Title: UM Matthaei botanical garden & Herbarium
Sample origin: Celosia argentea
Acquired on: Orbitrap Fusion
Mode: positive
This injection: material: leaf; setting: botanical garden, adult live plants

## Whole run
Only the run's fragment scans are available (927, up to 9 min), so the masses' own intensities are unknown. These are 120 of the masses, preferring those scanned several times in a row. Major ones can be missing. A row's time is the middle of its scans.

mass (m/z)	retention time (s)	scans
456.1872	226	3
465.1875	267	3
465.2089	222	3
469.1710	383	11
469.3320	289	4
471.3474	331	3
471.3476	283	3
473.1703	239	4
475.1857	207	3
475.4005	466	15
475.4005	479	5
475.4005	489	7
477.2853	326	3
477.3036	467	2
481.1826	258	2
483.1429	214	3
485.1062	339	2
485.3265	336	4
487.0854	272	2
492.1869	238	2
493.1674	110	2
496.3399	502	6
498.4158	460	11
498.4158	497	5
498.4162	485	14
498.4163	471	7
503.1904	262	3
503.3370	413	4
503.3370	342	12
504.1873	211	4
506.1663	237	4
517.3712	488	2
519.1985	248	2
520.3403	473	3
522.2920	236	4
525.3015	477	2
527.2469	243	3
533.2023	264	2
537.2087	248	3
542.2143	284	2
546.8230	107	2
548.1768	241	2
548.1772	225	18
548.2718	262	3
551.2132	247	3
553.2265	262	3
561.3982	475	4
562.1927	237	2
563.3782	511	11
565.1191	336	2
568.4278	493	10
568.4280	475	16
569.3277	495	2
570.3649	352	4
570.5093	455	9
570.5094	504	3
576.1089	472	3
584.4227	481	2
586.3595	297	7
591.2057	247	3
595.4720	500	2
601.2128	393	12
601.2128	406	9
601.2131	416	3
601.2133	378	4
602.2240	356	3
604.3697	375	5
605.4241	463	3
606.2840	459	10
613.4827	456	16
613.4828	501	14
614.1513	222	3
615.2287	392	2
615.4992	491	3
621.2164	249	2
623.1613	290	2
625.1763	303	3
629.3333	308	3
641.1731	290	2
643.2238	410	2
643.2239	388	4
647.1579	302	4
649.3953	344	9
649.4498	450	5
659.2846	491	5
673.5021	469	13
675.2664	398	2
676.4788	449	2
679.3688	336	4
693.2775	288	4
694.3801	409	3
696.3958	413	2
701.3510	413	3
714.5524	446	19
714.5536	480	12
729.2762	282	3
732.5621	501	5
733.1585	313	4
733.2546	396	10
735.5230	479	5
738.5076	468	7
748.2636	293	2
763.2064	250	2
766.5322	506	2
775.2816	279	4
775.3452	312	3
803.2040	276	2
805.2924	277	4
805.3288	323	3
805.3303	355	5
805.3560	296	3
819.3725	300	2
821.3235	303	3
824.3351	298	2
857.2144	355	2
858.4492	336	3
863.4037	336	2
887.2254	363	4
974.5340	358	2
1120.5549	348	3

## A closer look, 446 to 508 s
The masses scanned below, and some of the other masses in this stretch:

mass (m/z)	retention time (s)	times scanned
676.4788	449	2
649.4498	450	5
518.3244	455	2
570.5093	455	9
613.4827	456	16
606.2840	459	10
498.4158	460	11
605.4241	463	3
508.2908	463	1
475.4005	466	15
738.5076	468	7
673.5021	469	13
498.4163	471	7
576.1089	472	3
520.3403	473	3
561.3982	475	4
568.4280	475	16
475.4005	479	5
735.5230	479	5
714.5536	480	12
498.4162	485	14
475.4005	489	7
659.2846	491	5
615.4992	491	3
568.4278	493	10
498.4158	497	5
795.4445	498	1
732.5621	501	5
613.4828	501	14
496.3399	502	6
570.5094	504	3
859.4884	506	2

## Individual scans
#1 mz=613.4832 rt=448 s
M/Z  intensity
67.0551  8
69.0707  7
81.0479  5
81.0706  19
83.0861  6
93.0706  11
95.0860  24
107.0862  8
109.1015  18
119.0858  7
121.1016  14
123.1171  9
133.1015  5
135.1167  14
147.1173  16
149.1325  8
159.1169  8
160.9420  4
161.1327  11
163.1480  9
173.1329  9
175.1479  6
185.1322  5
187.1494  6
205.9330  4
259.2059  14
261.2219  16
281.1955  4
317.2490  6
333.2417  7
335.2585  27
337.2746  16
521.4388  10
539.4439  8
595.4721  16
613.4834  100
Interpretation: Likely formula C39H64O5 ([M+H]+, ion C39H65O5+).
Peak formulas, by exact mass:
- 67.0551 C5H7+
- 69.0707 C5H9+
- 81.0706 C6H9+
- 83.0861 C6H11+
- 93.0706 C7H9+
- 95.0860 C7H11+
- 107.0862 C8H11+
- 109.1015 C8H13+
- 119.0858 C9H11+
- 121.1016 C9H13+
- 123.1171 C9H15+
- 133.1015 C10H13+
- 135.1167 C10H15+
- 147.1173 C11H15+
- 149.1325 C11H17+
- 159.1169 C12H15+
- 161.1327 C12H17+
- 163.1480 C12H19+
- 173.1329 C13H17+
- 175.1479 C13H19+
- 185.1322 C14H17+
- 187.1494 C14H19+
- 259.2059 C18H27O+
- 261.2219 C18H29O+
- 317.2490 C21H33O2+
- 333.2417 C21H33O3+
- 335.2585 C21H35O3+
- 337.2746 C21H37O3+
- 595.4721 C39H63O4+ (H2O lost)
- 613.4834 C39H65O5+ precursor

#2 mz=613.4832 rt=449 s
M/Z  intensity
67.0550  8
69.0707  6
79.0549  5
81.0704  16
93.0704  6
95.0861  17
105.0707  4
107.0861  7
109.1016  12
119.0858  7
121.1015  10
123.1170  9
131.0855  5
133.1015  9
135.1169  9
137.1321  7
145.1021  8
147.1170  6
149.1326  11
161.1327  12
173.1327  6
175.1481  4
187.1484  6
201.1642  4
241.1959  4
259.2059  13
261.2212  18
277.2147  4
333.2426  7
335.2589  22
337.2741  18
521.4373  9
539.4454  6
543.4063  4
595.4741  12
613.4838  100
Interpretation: Likely formula C39H64O5 ([M+H]+, ion C39H65O5+).
Peak formulas, by exact mass:
- 67.0550 C5H7+
- 69.0707 C5H9+
- 79.0549 C6H7+
- 81.0704 C6H9+
- 93.0704 C7H9+
- 95.0861 C7H11+
- 105.0707 C8H9+
- 107.0861 C8H11+
- 109.1016 C8H13+
- 119.0858 C9H11+
- 121.1015 C9H13+
- 123.1170 C9H15+
- 131.0855 C10H11+
- 133.1015 C10H13+
- 135.1169 C10H15+
- 137.1321 C10H17+
- 145.1021 C11H13+
- 147.1170 C11H15+
- 149.1326 C11H17+
- 161.1327 C12H17+
- 173.1327 C13H17+
- 175.1481 C13H19+
- 187.1484 C14H19+
- 201.1642 C15H21+
- 241.1959 C18H25+
- 259.2059 C18H27O+
- 261.2212 C18H29O+
- 333.2426 C21H33O3+
- 335.2589 C21H35O3+
- 337.2741 C21H37O3+
- 521.4373 C36H57O2+ (C3H8O3 lost)
- 539.4454 C36H59O3+ (C3H6O2 lost)
- 543.4063 C34H55O5+ (C5H10 lost)
- 595.4741 C39H63O4+ (H2O lost)
- 613.4838 C39H65O5+ precursor

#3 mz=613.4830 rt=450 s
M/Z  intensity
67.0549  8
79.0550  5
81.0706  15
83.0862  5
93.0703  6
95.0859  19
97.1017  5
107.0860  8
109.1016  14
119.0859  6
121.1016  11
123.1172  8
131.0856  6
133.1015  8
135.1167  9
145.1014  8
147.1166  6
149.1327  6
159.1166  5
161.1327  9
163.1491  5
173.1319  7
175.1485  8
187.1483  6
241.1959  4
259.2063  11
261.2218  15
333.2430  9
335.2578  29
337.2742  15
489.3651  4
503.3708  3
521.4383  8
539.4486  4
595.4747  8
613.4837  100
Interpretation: Likely formula C39H64O5 ([M+H]+, ion C39H65O5+).
Peak formulas, by exact mass:
- 67.0549 C5H7+
- 79.0550 C6H7+
- 81.0706 C6H9+
- 83.0862 C6H11+
- 93.0703 C7H9+
- 95.0859 C7H11+
- 97.1017 C7H13+
- 107.0860 C8H11+
- 109.1016 C8H13+
- 119.0859 C9H11+
- 121.1016 C9H13+
- 123.1172 C9H15+
- 131.0856 C10H11+
- 133.1015 C10H13+
- 135.1167 C10H15+
- 145.1014 C11H13+
- 147.1166 C11H15+
- 149.1327 C11H17+
- 159.1166 C12H15+
- 161.1327 C12H17+
- 163.1491 C12H19+
- 173.1319 C13H17+
- 175.1485 C13H19+
- 187.1483 C14H19+
- 241.1959 C18H25+
- 259.2063 C18H27O+
- 261.2218 C18H29O+
- 333.2430 C21H33O3+
- 335.2578 C21H35O3+
- 337.2742 C21H37O3+
- 521.4383 C36H57O2+ (C3H8O3 lost)
- 539.4486 C36H59O3+ (C3H6O2 lost)
- 595.4747 C39H63O4+ (H2O lost)
- 613.4837 C39H65O5+ precursor

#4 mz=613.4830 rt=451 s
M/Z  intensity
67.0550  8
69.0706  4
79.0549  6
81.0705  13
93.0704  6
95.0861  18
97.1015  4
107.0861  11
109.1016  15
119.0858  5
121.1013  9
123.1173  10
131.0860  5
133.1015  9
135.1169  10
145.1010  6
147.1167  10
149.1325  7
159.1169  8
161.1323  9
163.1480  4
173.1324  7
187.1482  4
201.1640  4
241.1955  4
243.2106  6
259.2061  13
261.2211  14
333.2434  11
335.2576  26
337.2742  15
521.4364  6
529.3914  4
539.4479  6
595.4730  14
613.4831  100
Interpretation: Likely formula C39H64O5 ([M+H]+, ion C39H65O5+). Class: Glycerolipids.
Peak formulas, by exact mass:
- 67.0550 C5H7+
- 69.0706 C5H9+
- 79.0549 C6H7+
- 81.0705 C6H9+
- 93.0704 C7H9+
- 95.0861 C7H11+
- 97.1015 C7H13+
- 107.0861 C8H11+
- 109.1016 C8H13+
- 119.0858 C9H11+
- 121.1013 C9H13+
- 123.1173 C9H15+
- 131.0860 C10H11+
- 133.1015 C10H13+
- 135.1169 C10H15+
- 145.1010 C11H13+
- 147.1167 C11H15+
- 149.1325 C11H17+
- 159.1169 C12H15+
- 161.1323 C12H17+
- 163.1480 C12H19+
- 173.1324 C13H17+
- 187.1482 C14H19+
- 201.1640 C15H21+
- 241.1955 C18H25+
- 243.2106 C18H27+
- 259.2061 C18H27O+
- 261.2211 C18H29O+
- 333.2434 C21H33O3+
- 335.2576 C21H35O3+
- 337.2742 C21H37O3+
- 521.4364 C36H57O2+ (C3H8O3 lost)
- 529.3914 C33H53O5+ (C6H12 lost)
- 539.4479 C36H59O3+ (C3H6O2 lost)
- 595.4730 C39H63O4+ (H2O lost)
- 613.4831 C39H65O5+ precursor

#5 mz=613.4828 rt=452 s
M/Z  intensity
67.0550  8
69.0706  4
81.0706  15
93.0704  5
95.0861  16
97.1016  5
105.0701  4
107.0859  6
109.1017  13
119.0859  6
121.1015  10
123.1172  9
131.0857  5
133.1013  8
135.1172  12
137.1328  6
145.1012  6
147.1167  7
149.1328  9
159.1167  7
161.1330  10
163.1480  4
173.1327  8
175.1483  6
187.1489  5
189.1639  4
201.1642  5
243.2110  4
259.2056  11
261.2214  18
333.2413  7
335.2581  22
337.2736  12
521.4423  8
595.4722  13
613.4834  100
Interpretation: Likely formula C39H64O5 ([M+H]+, ion C39H65O5+).
Peak formulas, by exact mass:
- 67.0550 C5H7+
- 69.0706 C5H9+
- 81.0706 C6H9+
- 93.0704 C7H9+
- 95.0861 C7H11+
- 97.1016 C7H13+
- 105.0701 C8H9+
- 107.0859 C8H11+
- 109.1017 C8H13+
- 119.0859 C9H11+
- 121.1015 C9H13+
- 123.1172 C9H15+
- 131.0857 C10H11+
- 133.1013 C10H13+
- 135.1172 C10H15+
- 137.1328 C10H17+
- 145.1012 C11H13+
- 147.1167 C11H15+
- 149.1328 C11H17+
- 159.1167 C12H15+
- 161.1330 C12H17+
- 163.1480 C12H19+
- 173.1327 C13H17+
- 175.1483 C13H19+
- 187.1489 C14H19+
- 189.1639 C14H21+
- 201.1642 C15H21+
- 243.2110 C18H27+
- 259.2056 C18H27O+
- 261.2214 C18H29O+
- 335.2581 C21H35O3+
- 337.2736 C21H37O3+
- 595.4722 C39H63O4+ (H2O lost)
- 613.4834 C39H65O5+ precursor

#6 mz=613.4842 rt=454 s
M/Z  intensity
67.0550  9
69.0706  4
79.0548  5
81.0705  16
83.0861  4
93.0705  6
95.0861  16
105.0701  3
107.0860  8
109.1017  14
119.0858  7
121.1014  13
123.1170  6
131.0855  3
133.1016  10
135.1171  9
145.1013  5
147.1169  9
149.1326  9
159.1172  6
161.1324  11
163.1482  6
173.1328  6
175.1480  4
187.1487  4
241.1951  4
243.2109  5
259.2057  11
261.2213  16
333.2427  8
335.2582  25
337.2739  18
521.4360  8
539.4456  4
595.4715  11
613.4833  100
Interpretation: Likely formula C39H64O5 ([M+H]+, ion C39H65O5+).
Peak formulas, by exact mass:
- 67.0550 C5H7+
- 69.0706 C5H9+
- 79.0548 C6H7+
- 81.0705 C6H9+
- 83.0861 C6H11+
- 93.0705 C7H9+
- 95.0861 C7H11+
- 105.0701 C8H9+
- 107.0860 C8H11+
- 109.1017 C8H13+
- 119.0858 C9H11+
- 121.1014 C9H13+
- 123.1170 C9H15+
- 131.0855 C10H11+
- 133.1016 C10H13+
- 135.1171 C10H15+
- 145.1013 C11H13+
- 147.1169 C11H15+
- 149.1326 C11H17+
- 159.1172 C12H15+
- 161.1324 C12H17+
- 163.1482 C12H19+
- 173.1328 C13H17+
- 175.1480 C13H19+
- 187.1487 C14H19+
- 241.1951 C18H25+
- 243.2109 C18H27+
- 259.2057 C18H27O+
- 261.2213 C18H29O+
- 333.2427 C21H33O3+
- 335.2582 C21H35O3+
- 337.2739 C21H37O3+
- 521.4360 C36H57O2+ (C3H8O3 lost)
- 539.4456 C36H59O3+ (C3H6O2 lost)
- 595.4715 C39H63O4+ (H2O lost)
- 613.4833 C39H65O5+ precursor

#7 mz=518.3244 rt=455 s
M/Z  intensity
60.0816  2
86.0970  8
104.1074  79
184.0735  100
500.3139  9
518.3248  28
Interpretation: LPC 18:3, C26H48NO7P, [M+H]+; lysophosphatidylcholine by its class-specific fragments.
Peak formulas, by exact mass:
- 86.0970 C5H12N+
- 104.1074 C5H14NO+
- 184.0735 C5H15NO4P+
- 500.3139 C26H47NO6P+ (H2O lost)
- 518.3248 C26H49NO7P+ precursor

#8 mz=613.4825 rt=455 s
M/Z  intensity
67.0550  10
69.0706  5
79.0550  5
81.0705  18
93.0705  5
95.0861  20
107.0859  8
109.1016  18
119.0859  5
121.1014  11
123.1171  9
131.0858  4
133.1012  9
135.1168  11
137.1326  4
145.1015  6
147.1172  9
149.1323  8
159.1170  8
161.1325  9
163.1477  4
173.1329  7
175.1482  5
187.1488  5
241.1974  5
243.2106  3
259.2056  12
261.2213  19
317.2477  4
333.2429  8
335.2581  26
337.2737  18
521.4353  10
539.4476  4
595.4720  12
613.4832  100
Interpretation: Likely formula C39H64O5 ([M+H]+, ion C39H65O5+).
Peak formulas, by exact mass:
- 67.0550 C5H7+
- 69.0706 C5H9+
- 79.0550 C6H7+
- 81.0705 C6H9+
- 93.0705 C7H9+
- 95.0861 C7H11+
- 107.0859 C8H11+
- 109.1016 C8H13+
- 119.0859 C9H11+
- 121.1014 C9H13+
- 123.1171 C9H15+
- 131.0858 C10H11+
- 133.1012 C10H13+
- 135.1168 C10H15+
- 137.1326 C10H17+
- 145.1015 C11H13+
- 147.1172 C11H15+
- 149.1323 C11H17+
- 159.1170 C12H15+
- 161.1325 C12H17+
- 163.1477 C12H19+
- 173.1329 C13H17+
- 175.1482 C13H19+
- 187.1488 C14H19+
- 243.2106 C18H27+
- 259.2056 C18H27O+
- 261.2213 C18H29O+
- 317.2477 C21H33O2+
- 333.2429 C21H33O3+
- 335.2581 C21H35O3+
- 337.2737 C21H37O3+
- 521.4353 C36H57O2+ (C3H8O3 lost)
- 539.4476 C36H59O3+ (C3H6O2 lost)
- 595.4720 C39H63O4+ (H2O lost)
- 613.4832 C39H65O5+ precursor

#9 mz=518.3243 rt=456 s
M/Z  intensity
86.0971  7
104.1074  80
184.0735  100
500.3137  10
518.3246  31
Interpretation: Fragments are those of a lysophosphatidylcholine. Mass fits LPC 18:3, C26H48NO7P, as [M+H]+.
Peak formulas, by exact mass:
- 86.0971 C5H12N+
- 104.1074 C5H14NO+
- 184.0735 C5H15NO4P+
- 500.3137 C26H47NO6P+ (H2O lost)
- 518.3246 C26H49NO7P+ precursor

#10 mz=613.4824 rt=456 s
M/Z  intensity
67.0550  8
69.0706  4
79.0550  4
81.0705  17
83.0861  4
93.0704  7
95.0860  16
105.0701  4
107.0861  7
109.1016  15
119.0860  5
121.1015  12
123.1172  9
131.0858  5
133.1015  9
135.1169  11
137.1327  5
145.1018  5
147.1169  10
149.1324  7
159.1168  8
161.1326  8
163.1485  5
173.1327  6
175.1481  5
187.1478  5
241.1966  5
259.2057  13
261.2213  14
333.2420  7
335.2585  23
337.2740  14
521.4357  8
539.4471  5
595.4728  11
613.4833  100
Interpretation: Likely formula C39H64O5 ([M+H]+, ion C39H65O5+).
Peak formulas, by exact mass:
- 67.0550 C5H7+
- 69.0706 C5H9+
- 79.0550 C6H7+
- 81.0705 C6H9+
- 83.0861 C6H11+
- 93.0704 C7H9+
- 95.0860 C7H11+
- 105.0701 C8H9+
- 107.0861 C8H11+
- 109.1016 C8H13+
- 119.0860 C9H11+
- 121.1015 C9H13+
- 123.1172 C9H15+
- 131.0858 C10H11+
- 133.1015 C10H13+
- 135.1169 C10H15+
- 137.1327 C10H17+
- 145.1018 C11H13+
- 147.1169 C11H15+
- 149.1324 C11H17+
- 159.1168 C12H15+
- 161.1326 C12H17+
- 163.1485 C12H19+
- 173.1327 C13H17+
- 175.1481 C13H19+
- 187.1478 C14H19+
- 241.1966 C18H25+
- 259.2057 C18H27O+
- 261.2213 C18H29O+
- 333.2420 C21H33O3+
- 335.2585 C21H35O3+
- 337.2740 C21H37O3+
- 521.4357 C36H57O2+ (C3H8O3 lost)
- 539.4471 C36H59O3+ (C3H6O2 lost)
- 595.4728 C39H63O4+ (H2O lost)
- 613.4833 C39H65O5+ precursor

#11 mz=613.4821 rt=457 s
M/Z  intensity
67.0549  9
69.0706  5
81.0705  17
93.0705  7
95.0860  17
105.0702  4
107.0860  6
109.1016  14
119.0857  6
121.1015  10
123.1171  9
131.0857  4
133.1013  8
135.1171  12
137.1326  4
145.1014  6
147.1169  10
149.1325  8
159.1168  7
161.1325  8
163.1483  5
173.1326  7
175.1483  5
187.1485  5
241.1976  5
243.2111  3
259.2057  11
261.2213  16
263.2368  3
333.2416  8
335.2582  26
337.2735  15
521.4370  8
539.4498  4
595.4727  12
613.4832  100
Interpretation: Likely formula C39H64O5 ([M+H]+, ion C39H65O5+). Class: Glycerolipids.
Peak formulas, by exact mass:
- 67.0549 C5H7+
- 69.0706 C5H9+
- 81.0705 C6H9+
- 93.0705 C7H9+
- 95.0860 C7H11+
- 105.0702 C8H9+
- 107.0860 C8H11+
- 109.1016 C8H13+
- 119.0857 C9H11+
- 121.1015 C9H13+
- 123.1171 C9H15+
- 131.0857 C10H11+
- 133.1013 C10H13+
- 135.1171 C10H15+
- 137.1326 C10H17+
- 145.1014 C11H13+
- 147.1169 C11H15+
- 149.1325 C11H17+
- 159.1168 C12H15+
- 161.1325 C12H17+
- 163.1483 C12H19+
- 173.1326 C13H17+
- 175.1483 C13H19+
- 187.1485 C14H19+
- 243.2111 C18H27+
- 259.2057 C18H27O+
- 261.2213 C18H29O+
- 263.2368 C18H31O+
- 333.2416 C21H33O3+
- 335.2582 C21H35O3+
- 337.2735 C21H37O3+
- 521.4370 C36H57O2+ (C3H8O3 lost)
- 595.4727 C39H63O4+ (H2O lost)
- 613.4832 C39H65O5+ precursor

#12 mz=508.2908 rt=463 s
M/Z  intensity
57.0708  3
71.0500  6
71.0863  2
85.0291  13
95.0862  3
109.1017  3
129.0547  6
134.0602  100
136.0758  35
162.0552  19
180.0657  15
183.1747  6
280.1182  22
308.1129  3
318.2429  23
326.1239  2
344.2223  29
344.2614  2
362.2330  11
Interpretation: Likely formula C27H41NO8 ([M+H]+, ion C27H42NO8+).
Peak formulas, by exact mass:
- 71.0500 C4H7O+
- 85.0291 C4H5O2+
- 129.0547 C6H9O3+
- 134.0602 C8H8NO+
- 136.0758 C8H10NO+
- 162.0552 C9H8NO2+
- 180.0657 C9H10NO3+
- 183.1747 C12H23O+
- 280.1182 C14H18NO5+
- 318.2429 C20H32NO2+
- 344.2223 C21H30NO3+
- 362.2330 C21H32NO4+
Chance of each structure for C27H41NO8 [M+H]+:
- CCCCCCCCCCCC(=O)NC(=Cc1ccc(OC2OC(C)C(O)C(O)C2O)cc1)C(=O)O (in silico), p=0.19
- something else, p=0.81

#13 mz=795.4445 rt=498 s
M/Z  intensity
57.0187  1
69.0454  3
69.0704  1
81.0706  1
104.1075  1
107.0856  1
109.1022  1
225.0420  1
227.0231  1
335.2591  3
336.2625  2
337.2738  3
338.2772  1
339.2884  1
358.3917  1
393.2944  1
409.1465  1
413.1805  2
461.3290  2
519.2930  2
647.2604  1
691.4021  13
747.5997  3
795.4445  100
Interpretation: Fragments with one fitting formula: 107.0856 C8H11+, 104.1075 C5H14NO+, 81.0706 C6H9+, 69.0704 C5H9+, 69.0454 C3H5N2+.

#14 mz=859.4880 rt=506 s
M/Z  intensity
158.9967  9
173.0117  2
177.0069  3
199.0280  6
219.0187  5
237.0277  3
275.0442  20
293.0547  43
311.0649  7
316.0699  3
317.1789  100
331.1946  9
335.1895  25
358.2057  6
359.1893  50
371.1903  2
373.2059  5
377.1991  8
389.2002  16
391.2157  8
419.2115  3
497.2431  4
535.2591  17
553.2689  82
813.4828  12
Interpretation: Best ion formula, uncertain: C42H78NaO12P2+. This ion alone may not settle the call.
Peak formulas, by exact mass:
- 377.1991 C16H36NaO4P2+
- 813.4828 C41H76NaO10P2+ (CH2O2 lost)

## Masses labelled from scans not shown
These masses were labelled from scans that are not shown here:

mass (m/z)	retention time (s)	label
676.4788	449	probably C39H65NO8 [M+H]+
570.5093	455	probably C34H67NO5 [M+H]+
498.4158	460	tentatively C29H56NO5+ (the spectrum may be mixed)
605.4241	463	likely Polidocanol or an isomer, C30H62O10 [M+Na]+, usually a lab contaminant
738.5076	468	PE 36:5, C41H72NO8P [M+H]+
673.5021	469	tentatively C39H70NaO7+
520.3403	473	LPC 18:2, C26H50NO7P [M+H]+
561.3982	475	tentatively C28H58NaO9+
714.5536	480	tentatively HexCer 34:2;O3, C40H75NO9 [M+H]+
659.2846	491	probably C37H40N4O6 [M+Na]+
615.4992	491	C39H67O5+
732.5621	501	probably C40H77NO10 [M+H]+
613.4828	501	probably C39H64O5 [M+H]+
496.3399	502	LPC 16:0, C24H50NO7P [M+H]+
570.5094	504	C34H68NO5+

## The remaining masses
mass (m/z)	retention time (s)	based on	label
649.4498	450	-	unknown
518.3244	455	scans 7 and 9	LPC 18:3, C26H48NO7P [M+H]+
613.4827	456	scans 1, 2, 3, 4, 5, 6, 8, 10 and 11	probably C39H64O5 [M+H]+
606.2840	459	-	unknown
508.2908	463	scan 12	probably C27H41NO8 [M+H]+
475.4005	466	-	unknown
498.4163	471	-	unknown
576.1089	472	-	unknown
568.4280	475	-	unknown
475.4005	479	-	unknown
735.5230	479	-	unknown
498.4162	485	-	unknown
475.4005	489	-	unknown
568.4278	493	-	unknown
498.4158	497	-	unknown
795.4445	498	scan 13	unknown
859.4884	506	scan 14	tentatively C42H78NaO12P2+